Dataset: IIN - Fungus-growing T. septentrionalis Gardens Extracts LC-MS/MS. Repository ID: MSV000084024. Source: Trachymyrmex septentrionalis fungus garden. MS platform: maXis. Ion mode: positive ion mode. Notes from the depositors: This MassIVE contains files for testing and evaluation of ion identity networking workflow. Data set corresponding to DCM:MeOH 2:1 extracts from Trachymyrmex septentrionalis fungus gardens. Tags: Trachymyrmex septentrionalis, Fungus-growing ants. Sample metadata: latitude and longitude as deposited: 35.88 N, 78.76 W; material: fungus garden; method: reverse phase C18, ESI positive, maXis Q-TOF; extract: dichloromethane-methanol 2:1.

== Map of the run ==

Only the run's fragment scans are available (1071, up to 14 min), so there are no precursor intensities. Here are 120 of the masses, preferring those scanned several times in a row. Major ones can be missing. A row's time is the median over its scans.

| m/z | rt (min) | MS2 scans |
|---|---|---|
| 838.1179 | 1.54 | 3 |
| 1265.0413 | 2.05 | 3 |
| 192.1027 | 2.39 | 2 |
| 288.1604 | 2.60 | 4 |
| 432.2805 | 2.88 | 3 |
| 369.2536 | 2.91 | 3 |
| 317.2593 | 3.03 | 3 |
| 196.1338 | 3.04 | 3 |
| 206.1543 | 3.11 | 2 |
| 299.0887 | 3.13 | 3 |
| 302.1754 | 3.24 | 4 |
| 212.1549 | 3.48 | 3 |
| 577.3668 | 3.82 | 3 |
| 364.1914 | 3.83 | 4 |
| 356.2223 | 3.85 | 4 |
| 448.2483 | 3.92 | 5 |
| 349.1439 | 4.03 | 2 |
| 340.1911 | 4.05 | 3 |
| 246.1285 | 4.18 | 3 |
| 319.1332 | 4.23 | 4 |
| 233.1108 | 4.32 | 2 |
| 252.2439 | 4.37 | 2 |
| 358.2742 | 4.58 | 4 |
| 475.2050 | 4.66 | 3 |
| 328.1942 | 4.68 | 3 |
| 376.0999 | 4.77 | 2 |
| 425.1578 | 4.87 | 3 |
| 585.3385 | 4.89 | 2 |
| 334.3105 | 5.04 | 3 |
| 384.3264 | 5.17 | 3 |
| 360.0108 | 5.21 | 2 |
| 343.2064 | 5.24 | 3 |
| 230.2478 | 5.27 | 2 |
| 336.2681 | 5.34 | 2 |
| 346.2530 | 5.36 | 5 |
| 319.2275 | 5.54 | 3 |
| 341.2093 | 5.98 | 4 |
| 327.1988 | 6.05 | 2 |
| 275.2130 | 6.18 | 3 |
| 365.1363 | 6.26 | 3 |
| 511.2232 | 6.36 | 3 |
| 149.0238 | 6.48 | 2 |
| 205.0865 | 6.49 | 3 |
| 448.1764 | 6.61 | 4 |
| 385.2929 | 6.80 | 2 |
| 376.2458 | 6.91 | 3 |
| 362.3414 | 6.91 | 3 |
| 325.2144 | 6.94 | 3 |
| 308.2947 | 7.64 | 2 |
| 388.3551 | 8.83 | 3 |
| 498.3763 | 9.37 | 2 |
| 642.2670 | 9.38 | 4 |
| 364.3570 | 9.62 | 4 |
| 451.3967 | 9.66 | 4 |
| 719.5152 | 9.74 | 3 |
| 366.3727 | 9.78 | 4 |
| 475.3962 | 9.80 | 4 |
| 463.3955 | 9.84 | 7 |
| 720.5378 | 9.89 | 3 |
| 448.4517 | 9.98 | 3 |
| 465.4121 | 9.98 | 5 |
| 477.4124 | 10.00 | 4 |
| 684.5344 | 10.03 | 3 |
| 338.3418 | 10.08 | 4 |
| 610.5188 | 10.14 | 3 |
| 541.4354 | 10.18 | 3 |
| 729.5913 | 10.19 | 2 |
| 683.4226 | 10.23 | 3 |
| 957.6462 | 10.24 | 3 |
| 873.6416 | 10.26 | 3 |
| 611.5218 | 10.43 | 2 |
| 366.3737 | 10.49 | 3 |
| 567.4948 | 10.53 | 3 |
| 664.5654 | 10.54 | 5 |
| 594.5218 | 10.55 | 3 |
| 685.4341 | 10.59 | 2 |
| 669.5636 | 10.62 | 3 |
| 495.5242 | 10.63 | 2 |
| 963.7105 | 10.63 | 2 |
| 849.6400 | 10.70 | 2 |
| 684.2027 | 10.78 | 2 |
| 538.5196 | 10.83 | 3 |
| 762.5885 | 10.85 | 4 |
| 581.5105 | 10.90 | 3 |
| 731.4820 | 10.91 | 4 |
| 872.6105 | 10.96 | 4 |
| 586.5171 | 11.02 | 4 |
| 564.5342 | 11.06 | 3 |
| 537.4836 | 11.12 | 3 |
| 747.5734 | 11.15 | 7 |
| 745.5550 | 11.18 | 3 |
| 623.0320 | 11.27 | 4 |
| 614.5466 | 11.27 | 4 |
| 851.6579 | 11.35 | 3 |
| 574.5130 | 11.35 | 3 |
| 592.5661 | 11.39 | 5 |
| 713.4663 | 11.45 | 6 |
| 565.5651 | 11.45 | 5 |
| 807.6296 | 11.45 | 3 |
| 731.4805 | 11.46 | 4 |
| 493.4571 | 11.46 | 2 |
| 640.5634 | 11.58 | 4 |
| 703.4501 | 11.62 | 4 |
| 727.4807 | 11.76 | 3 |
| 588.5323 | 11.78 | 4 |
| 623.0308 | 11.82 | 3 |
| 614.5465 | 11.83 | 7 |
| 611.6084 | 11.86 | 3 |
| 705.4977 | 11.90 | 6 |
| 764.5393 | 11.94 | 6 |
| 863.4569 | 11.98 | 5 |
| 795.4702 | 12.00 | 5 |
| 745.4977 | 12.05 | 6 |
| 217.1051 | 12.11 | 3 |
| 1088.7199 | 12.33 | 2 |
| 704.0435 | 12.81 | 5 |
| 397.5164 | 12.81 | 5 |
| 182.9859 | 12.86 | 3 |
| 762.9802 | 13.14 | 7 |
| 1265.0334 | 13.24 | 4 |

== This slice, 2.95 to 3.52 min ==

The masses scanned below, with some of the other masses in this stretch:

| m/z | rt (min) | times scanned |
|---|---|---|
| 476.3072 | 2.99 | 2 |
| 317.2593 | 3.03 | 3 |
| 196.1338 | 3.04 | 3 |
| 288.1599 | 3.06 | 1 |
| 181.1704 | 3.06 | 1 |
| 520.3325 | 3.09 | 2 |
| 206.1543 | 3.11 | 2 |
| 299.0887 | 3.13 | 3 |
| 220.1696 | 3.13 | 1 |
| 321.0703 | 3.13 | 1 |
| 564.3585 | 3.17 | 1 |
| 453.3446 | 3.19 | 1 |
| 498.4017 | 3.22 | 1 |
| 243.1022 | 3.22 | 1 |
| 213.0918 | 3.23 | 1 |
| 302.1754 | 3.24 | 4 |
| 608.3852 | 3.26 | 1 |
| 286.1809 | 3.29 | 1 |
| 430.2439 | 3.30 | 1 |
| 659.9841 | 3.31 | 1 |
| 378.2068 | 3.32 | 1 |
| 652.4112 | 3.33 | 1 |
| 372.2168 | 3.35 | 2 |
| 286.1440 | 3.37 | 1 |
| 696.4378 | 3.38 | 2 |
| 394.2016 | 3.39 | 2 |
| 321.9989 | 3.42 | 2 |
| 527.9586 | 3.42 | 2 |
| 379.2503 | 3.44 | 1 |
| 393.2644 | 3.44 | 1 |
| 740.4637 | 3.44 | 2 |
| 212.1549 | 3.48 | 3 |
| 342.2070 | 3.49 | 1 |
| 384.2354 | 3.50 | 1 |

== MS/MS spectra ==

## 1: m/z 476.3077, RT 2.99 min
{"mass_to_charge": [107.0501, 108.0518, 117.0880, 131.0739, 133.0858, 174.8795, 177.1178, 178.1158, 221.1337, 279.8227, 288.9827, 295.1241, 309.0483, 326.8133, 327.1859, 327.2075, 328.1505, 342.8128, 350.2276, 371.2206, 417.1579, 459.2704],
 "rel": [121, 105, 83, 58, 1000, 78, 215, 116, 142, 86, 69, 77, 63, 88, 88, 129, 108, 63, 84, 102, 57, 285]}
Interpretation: Likely decaethylene glycol, OCCOCCOCCOCCOCCOCCOCCOCCOCCOCCO (C20H42O11, [M+NH4]+). Estimated probability 0.85.
Structure candidates for C20H42O11 [M+NH4]+, most likely first:
- decaethylene glycol, OCCOCCOCCOCCOCCOCCOCCOCCOCCOCCO 0.85
- other 0.15
Peak assignments:
- 221.1337: C17H17+
- 133.0858: C6H13O3+ (piece *CCOCCOCCO)
- 107.0501: C7H7O+

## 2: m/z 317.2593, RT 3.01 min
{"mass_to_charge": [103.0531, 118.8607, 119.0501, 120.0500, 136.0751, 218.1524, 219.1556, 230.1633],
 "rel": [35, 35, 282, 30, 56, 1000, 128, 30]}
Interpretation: Tentative formulas, best first: C20H33N2O+, score 0.50.

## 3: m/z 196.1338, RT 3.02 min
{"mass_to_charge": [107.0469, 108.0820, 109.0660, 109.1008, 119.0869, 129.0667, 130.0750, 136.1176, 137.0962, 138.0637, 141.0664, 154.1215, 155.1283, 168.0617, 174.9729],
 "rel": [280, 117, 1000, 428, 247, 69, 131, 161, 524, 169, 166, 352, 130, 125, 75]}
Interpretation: The ion is C11H18NO2+. This scan alone may not settle the call. Estimated probability 0.96.
Peak assignments:
- 154.1215: C9H16NO+ (loss of C2H2O)
- 137.0962: C9H13O+ (loss of C2H5NO)
- 109.1008: C8H13+ (loss of C3H5NO2)
- 109.0660: C7H9O+ (loss of C4H9NO)
- 108.0820: C7H10N+ (loss of C4H8O2)

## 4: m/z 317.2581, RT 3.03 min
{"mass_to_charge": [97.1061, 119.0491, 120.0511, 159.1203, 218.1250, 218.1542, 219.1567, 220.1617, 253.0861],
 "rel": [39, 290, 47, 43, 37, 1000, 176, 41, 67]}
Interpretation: Tentative formulas, best first: C20H33N2O+, score 0.28.

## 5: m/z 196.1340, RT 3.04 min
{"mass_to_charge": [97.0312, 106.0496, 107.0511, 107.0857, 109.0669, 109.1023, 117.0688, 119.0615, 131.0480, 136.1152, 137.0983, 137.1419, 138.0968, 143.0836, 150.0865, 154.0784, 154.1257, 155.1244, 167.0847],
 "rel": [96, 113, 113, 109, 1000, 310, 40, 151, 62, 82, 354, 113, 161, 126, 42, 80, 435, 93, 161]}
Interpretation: The ion is C11H18NO2+. This scan alone may not settle the call. Much of the strong signal is not assigned to this ion.

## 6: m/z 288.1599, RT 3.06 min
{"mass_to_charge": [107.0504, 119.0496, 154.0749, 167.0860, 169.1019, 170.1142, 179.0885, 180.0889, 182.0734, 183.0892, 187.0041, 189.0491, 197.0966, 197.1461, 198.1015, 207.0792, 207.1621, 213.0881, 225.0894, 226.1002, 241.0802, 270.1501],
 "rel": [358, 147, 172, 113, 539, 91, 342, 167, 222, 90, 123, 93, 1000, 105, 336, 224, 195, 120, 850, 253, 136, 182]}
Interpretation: C17H22NO3+; most likely C17H21NO3 as [M+H]+. No structure assigned. Estimated probability 0.79.
Peak assignments:
- 270.1501: C17H20NO2+ (loss of H2O)
- 225.0894: C15H13O2+
- 207.0792: C15H11O+
- 197.0966: C14H13O+ (loss of C3H9NO2)
- 169.1019: C13H13+ (loss of C4H9NO3)
- 167.0860: C13H11+ (loss of C4H11NO3)
- 119.0496: C8H7O+ (loss of C9H15NO2)
- 107.0504: C7H7O+ (loss of C10H15NO2)

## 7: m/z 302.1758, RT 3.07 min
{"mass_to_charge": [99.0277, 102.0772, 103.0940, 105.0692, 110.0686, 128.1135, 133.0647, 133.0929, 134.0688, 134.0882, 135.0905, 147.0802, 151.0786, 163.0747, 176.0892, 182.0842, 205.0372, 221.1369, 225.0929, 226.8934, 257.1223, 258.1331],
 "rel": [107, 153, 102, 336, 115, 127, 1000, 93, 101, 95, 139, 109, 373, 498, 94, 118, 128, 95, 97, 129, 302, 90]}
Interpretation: Tentative formulas, best first: C15H28NO3S+, score 0.10.

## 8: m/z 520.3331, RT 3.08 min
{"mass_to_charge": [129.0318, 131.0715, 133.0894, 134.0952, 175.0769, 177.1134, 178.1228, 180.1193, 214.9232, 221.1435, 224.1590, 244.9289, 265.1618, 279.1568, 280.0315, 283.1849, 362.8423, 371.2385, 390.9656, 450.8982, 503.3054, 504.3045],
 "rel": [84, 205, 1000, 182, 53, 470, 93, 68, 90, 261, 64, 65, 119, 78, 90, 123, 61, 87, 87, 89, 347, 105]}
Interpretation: The ion is C22H50NO12+. Estimated probability 0.94. Class: Organooxygen compounds.
Peak assignments:
- 504.3045: C21H46NO12+ (loss of CH4)
- 503.3054: C22H47O12+ (loss of NH3)
- 279.1568: C16H23O4+
- 178.1228: C11H16NO+
- 177.1134: C8H17O4+
- 131.0715: C6H11O3+

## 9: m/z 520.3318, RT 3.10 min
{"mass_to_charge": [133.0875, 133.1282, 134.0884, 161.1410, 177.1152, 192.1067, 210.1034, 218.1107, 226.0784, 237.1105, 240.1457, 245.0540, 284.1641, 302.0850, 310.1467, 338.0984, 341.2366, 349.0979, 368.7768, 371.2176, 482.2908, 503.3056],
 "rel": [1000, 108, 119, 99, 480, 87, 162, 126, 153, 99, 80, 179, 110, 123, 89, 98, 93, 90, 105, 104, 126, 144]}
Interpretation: Tentative composition C22H50NO12+. Estimated probability 0.74.
Peak assignments:
- 503.3056: C22H47O12+ (loss of NH3)
- 284.1641: C18H22NO2+
- 240.1457: C9H22NO6+
- 237.1105: C13H17O4+

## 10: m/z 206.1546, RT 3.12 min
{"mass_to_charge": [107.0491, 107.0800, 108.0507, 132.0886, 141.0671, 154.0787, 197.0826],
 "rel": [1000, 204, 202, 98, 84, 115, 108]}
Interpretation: Tentative composition C13H20NO+. This scan alone may not settle the call. Estimated probability 0.76.
Peak assignments:
- 107.0491: C7H7O+ (loss of C6H13N)

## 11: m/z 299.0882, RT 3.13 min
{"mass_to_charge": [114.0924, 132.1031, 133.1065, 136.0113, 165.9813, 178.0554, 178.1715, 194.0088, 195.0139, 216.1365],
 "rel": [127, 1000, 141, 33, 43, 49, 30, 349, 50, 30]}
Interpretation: C13H19N2O2S2+; most likely C13H18N2O2S2 as [M+H]+. No structure assigned. Estimated probability 0.94. Class: Benzothiazoles.
Structure candidates for C13H18N2O2S2 [M+H]+, most likely first:
- OCCN(CCO)CCSc1nc2ccccc2s1 (in silico) 0.21
- other 0.79
Peak assignments:
- 194.0088: C9H8NS2+ (loss of C4H11NO2)
- 132.1031: C6H14NO2+ (loss of C7H5NS2)
- 114.0924: C6H12NO+ (loss of C7H7NOS2)

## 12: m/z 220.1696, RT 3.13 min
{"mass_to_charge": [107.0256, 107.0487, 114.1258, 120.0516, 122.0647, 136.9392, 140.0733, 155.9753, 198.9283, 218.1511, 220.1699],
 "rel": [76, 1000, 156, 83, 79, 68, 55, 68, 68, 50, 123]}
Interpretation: The ion is C14H22NO+. Estimated probability 0.95.
Peak assignments:
- 220.1699: C14H22NO+ precursor
- 107.0487: C7H7O+ (loss of C7H15N)

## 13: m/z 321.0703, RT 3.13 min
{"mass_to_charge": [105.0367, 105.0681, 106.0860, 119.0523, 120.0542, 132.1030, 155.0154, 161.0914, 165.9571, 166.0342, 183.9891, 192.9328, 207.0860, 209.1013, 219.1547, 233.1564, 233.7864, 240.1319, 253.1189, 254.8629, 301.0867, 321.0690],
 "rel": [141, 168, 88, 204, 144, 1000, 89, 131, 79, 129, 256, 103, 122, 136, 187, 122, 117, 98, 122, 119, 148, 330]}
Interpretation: Comes out with scan 11, and the two masses fit one molecule, C13H18N2O2S2, as [M+H]+ there and [M+Na]+ here. That would make the ion C13H18N2NaO2S2+.
Peak assignments:
- 321.0690: C13H18N2NaO2S2+ precursor
- 183.9891: C7H6NOS2+ (loss of C6H12NNaO)
- 166.0342: C5H12NOS2+ (loss of C8H6NNaO)
- 155.0154: C7H7O2S+ (loss of C6H11N2NaS)
- 132.1030: C6H14NO2+ (loss of C7H4NNaS2)
- 119.0523: C5H11OS+
- 106.0860: C4H12NO2+
- 105.0367: C4H9OS+

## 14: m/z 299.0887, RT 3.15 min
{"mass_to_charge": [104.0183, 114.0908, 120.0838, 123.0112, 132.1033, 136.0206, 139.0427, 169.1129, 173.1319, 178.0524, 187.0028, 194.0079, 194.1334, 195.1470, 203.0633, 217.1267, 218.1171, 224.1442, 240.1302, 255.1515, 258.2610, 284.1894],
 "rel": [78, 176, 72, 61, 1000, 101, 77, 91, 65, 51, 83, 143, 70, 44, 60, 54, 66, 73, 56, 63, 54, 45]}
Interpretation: The ion is C13H19N2O2S2+. This scan alone may not settle the call.

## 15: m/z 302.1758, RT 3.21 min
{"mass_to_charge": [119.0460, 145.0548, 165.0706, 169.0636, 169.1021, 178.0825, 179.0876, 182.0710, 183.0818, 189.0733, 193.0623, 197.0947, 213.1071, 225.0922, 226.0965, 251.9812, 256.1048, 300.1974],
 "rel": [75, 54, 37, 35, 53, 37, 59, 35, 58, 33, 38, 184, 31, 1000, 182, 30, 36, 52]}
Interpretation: Tentative formulas, best first: C18H24NO3+, score 0.55. If right, neutral C18H23NO3, [M+H]+. If C18H24NO3+: assigned product ions: 225.0922 C15H13O2+, 197.0947 C14H13O+, 183.0818 C13H11O+, 169.1021 C13H13+.

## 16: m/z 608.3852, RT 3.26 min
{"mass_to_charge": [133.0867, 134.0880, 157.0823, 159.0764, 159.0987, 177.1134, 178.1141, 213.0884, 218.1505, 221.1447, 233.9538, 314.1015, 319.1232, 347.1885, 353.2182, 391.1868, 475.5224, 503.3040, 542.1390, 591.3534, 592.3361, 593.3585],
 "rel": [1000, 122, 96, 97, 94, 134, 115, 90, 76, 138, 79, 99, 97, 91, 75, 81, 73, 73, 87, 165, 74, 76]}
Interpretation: [M+NH4]+ of C26H54O14: HO-PEG13-OH, OCCOCCOCCOCCOCCOCCOCCOCCOCCOCCOCCOCCOCCO. Estimated probability 1.00. Class: Organooxygen compounds.
Structure candidates for C26H54O14 [M+NH4]+, most likely first:
- HO-PEG13-OH, OCCOCCOCCOCCOCCOCCOCCOCCOCCOCCOCCOCCOCCO 1.00
- other 0.00
Peak assignments:
- 591.3534: C26H55O14+ (loss of NH3)
- 503.3040: C22H47O12+ (piece *OCCOCCOCCOCCOCCOCCOCCOCCOCCOCCOCCO)
- 319.1232: C10H23O11+
- 177.1134: C8H17O4+ (piece *CCOCCOCCOCCO)
- 133.0867: C6H13O3+ (piece *CCOCCOCCO)

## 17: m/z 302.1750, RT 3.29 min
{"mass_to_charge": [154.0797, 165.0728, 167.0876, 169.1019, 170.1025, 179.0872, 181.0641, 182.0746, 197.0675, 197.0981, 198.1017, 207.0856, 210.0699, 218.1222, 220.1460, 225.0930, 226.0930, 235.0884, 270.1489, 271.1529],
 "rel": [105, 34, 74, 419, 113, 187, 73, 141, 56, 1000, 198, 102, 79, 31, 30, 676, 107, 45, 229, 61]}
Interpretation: Losses from the precursor: CH4O to 270.1489. Low-mass fragments fit 169.1019 C13H13+.

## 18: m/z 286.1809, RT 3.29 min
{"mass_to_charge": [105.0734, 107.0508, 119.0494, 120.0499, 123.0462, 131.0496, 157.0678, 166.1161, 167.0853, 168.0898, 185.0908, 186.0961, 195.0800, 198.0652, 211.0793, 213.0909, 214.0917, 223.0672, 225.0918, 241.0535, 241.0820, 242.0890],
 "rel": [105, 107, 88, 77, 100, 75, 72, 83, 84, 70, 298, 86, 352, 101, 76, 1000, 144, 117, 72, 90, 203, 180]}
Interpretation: Tentative composition C18H24NO2+. Much of the strong signal is not assigned to this ion.

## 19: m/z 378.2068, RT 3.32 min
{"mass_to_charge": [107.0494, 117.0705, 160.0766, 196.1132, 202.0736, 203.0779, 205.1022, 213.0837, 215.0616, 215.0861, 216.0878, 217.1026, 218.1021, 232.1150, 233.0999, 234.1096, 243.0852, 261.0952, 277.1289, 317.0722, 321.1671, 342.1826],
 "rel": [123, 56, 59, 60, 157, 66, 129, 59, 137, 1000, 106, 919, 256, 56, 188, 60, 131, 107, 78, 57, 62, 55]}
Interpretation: Tentative composition C24H28NO3+. Estimated probability 0.55.
Peak assignments:
- 342.1826: C24H24NO+ (loss of 2 H2O)
- 217.1026: C17H13+ (loss of C7H15NO3)
- 215.0861: C17H11+ (loss of C7H17NO3)
- 205.1022: C16H13+ (loss of C8H15NO3)
- 196.1132: C14H14N+ (loss of C10H14O3)
- 160.0766: C10H10NO+
- 117.0705: C9H9+
- 107.0494: C7H7O+

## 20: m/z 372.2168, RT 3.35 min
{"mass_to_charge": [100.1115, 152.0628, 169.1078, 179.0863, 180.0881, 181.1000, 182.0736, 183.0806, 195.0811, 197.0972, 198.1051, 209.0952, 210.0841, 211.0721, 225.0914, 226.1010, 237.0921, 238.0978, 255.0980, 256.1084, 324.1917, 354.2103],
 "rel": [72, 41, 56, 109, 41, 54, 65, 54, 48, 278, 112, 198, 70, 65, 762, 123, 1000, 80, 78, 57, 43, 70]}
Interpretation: Tentative composition C22H30NO4+. Estimated probability 0.56.
Peak assignments:
- 225.0914: C15H13O2+ (loss of C7H17NO2)
- 209.0952: C15H13O+ (loss of C7H17NO3)
- 197.0972: C14H13O+ (loss of C8H17NO3)
- 195.0811: C14H11O+ (loss of C8H19NO3)
- 183.0806: C13H11O+ (loss of C9H19NO3)
- 181.1000: C14H13+ (loss of C8H17NO4)
- 179.0863: C14H11+ (loss of C8H19NO4)
- 100.1115: C6H14N+

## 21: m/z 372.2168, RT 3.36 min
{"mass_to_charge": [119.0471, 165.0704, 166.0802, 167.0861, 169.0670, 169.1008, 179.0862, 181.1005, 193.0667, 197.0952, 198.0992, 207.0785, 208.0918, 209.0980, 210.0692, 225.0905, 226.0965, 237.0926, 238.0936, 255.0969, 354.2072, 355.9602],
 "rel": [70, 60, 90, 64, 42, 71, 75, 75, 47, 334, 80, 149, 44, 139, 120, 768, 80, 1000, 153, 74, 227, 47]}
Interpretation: Tentative composition C22H30NO4+.

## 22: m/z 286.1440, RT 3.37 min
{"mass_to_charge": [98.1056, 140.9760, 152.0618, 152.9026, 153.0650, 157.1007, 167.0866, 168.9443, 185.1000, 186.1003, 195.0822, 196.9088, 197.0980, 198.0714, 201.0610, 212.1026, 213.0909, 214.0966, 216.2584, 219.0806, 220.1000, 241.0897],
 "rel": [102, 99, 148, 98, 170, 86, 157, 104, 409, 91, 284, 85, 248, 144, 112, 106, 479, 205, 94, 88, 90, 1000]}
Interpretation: Tentative composition C17H20NO3+. Much of the strong signal is not assigned to this ion.

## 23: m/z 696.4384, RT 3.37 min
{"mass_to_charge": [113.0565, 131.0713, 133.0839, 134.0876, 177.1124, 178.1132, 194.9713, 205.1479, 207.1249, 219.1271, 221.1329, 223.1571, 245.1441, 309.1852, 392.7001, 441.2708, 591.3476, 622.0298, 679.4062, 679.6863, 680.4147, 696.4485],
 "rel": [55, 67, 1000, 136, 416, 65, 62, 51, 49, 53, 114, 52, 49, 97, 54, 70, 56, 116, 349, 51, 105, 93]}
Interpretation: Tentative composition C30H66NO16+. Much of the strong signal is not assigned to this ion.

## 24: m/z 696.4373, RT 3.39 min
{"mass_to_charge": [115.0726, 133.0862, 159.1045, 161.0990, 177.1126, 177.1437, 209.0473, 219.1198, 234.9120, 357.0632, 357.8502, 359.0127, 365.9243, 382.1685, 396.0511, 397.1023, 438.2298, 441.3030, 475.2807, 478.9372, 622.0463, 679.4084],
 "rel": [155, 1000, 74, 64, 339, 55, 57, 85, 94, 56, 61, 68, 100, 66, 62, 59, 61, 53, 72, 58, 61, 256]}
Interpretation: [M+NH4]+ of C30H62O16: HO-PEG15-OH, OCCOCCOCCOCCOCCOCCOCCOCCOCCOCCOCCOCCOCCOCCOCCO. Estimated probability 0.95.
Structure candidates for C30H62O16 [M+NH4]+, most likely first:
- HO-PEG15-OH, OCCOCCOCCOCCOCCOCCOCCOCCOCCOCCOCCOCCOCCOCCOCCO 0.95
- other 0.05
Peak assignments:
- 679.4084: C30H63O16+ (loss of NH3)
- 441.3030: C21H45O9+
- 382.1685: C15H28NO10+
- 177.1126: C8H17O4+ (piece *CCOCCOCCOCCO)
- 133.0862: C6H13O3+ (piece *CCOCCOCCO)

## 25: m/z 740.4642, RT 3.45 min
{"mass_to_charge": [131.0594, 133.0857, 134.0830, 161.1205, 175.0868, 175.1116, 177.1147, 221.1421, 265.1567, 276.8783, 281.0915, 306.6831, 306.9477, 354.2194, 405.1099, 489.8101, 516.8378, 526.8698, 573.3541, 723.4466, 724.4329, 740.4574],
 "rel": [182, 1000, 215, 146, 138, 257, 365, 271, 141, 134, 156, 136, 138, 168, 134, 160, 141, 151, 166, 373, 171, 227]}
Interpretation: Tentative composition C32H70NO17+. This scan alone may not settle the call.

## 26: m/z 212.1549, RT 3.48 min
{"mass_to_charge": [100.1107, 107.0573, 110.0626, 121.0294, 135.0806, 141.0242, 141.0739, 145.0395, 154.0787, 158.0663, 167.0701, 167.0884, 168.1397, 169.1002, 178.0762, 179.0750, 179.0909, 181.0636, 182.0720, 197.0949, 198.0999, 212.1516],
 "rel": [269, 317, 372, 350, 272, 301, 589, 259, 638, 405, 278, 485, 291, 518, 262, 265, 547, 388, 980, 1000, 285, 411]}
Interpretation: Not annotated.

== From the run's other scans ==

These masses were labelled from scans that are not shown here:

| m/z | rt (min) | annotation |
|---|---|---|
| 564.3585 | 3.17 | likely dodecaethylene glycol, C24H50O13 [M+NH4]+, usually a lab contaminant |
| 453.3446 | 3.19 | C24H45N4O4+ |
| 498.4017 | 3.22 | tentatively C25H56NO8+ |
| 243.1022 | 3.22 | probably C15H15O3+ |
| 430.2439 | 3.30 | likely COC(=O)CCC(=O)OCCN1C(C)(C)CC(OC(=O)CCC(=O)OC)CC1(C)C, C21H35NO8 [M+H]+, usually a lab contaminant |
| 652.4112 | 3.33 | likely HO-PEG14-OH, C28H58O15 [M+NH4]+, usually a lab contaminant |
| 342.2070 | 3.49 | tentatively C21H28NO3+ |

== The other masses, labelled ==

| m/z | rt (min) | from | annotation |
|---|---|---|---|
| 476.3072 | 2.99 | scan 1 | likely decaethylene glycol, C20H42O11 [M+NH4]+, usually a lab contaminant |
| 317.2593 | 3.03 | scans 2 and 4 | unassigned |
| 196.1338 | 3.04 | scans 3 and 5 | probably C11H18NO2+ |
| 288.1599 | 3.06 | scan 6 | probably C17H21NO3 [M+H]+ |
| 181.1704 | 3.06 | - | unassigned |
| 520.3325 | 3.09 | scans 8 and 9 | C22H50NO12+, in a PEG-type series, so probably a contaminant |
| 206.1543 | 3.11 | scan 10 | tentatively C13H20NO+ |
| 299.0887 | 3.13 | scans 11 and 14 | probably C13H18N2O2S2 [M+H]+ |
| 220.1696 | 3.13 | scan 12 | C14H22NO+ |
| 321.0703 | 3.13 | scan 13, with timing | probably [M+Na]+ of the molecule that gives 299.0887 (C13H18N2O2S2) |
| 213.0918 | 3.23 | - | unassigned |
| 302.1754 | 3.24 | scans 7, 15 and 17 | unassigned |
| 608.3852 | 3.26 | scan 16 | HO-PEG13-OH, C26H54O14 [M+NH4]+, usually a lab contaminant |
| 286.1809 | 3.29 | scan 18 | tentatively C18H24NO2+ (the spectrum may be mixed) |
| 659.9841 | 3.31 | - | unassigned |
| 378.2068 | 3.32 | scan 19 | tentatively C24H28NO3+ |
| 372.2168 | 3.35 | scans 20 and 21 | tentatively C22H30NO4+ |
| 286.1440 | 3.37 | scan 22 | tentatively C17H20NO3+ (the spectrum may be mixed) |
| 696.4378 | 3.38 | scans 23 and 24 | HO-PEG15-OH, C30H62O16 [M+NH4]+, usually a lab contaminant |
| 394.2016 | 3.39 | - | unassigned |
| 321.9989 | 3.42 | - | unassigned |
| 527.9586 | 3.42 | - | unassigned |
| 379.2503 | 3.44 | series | probably a PEG-type polymer or detergent, in a series 44.026 Da apart in neutral mass |
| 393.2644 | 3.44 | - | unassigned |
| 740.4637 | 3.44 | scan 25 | tentatively C32H70NO17+, in a PEG-type series, so probably a contaminant |
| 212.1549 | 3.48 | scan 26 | unassigned |
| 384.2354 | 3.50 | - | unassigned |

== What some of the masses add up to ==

- At 3.13 min, 2 masses probably come from one molecule, C13H18N2O2S2: 299.0887 [M+H]+ and 321.0703 [M+Na]+.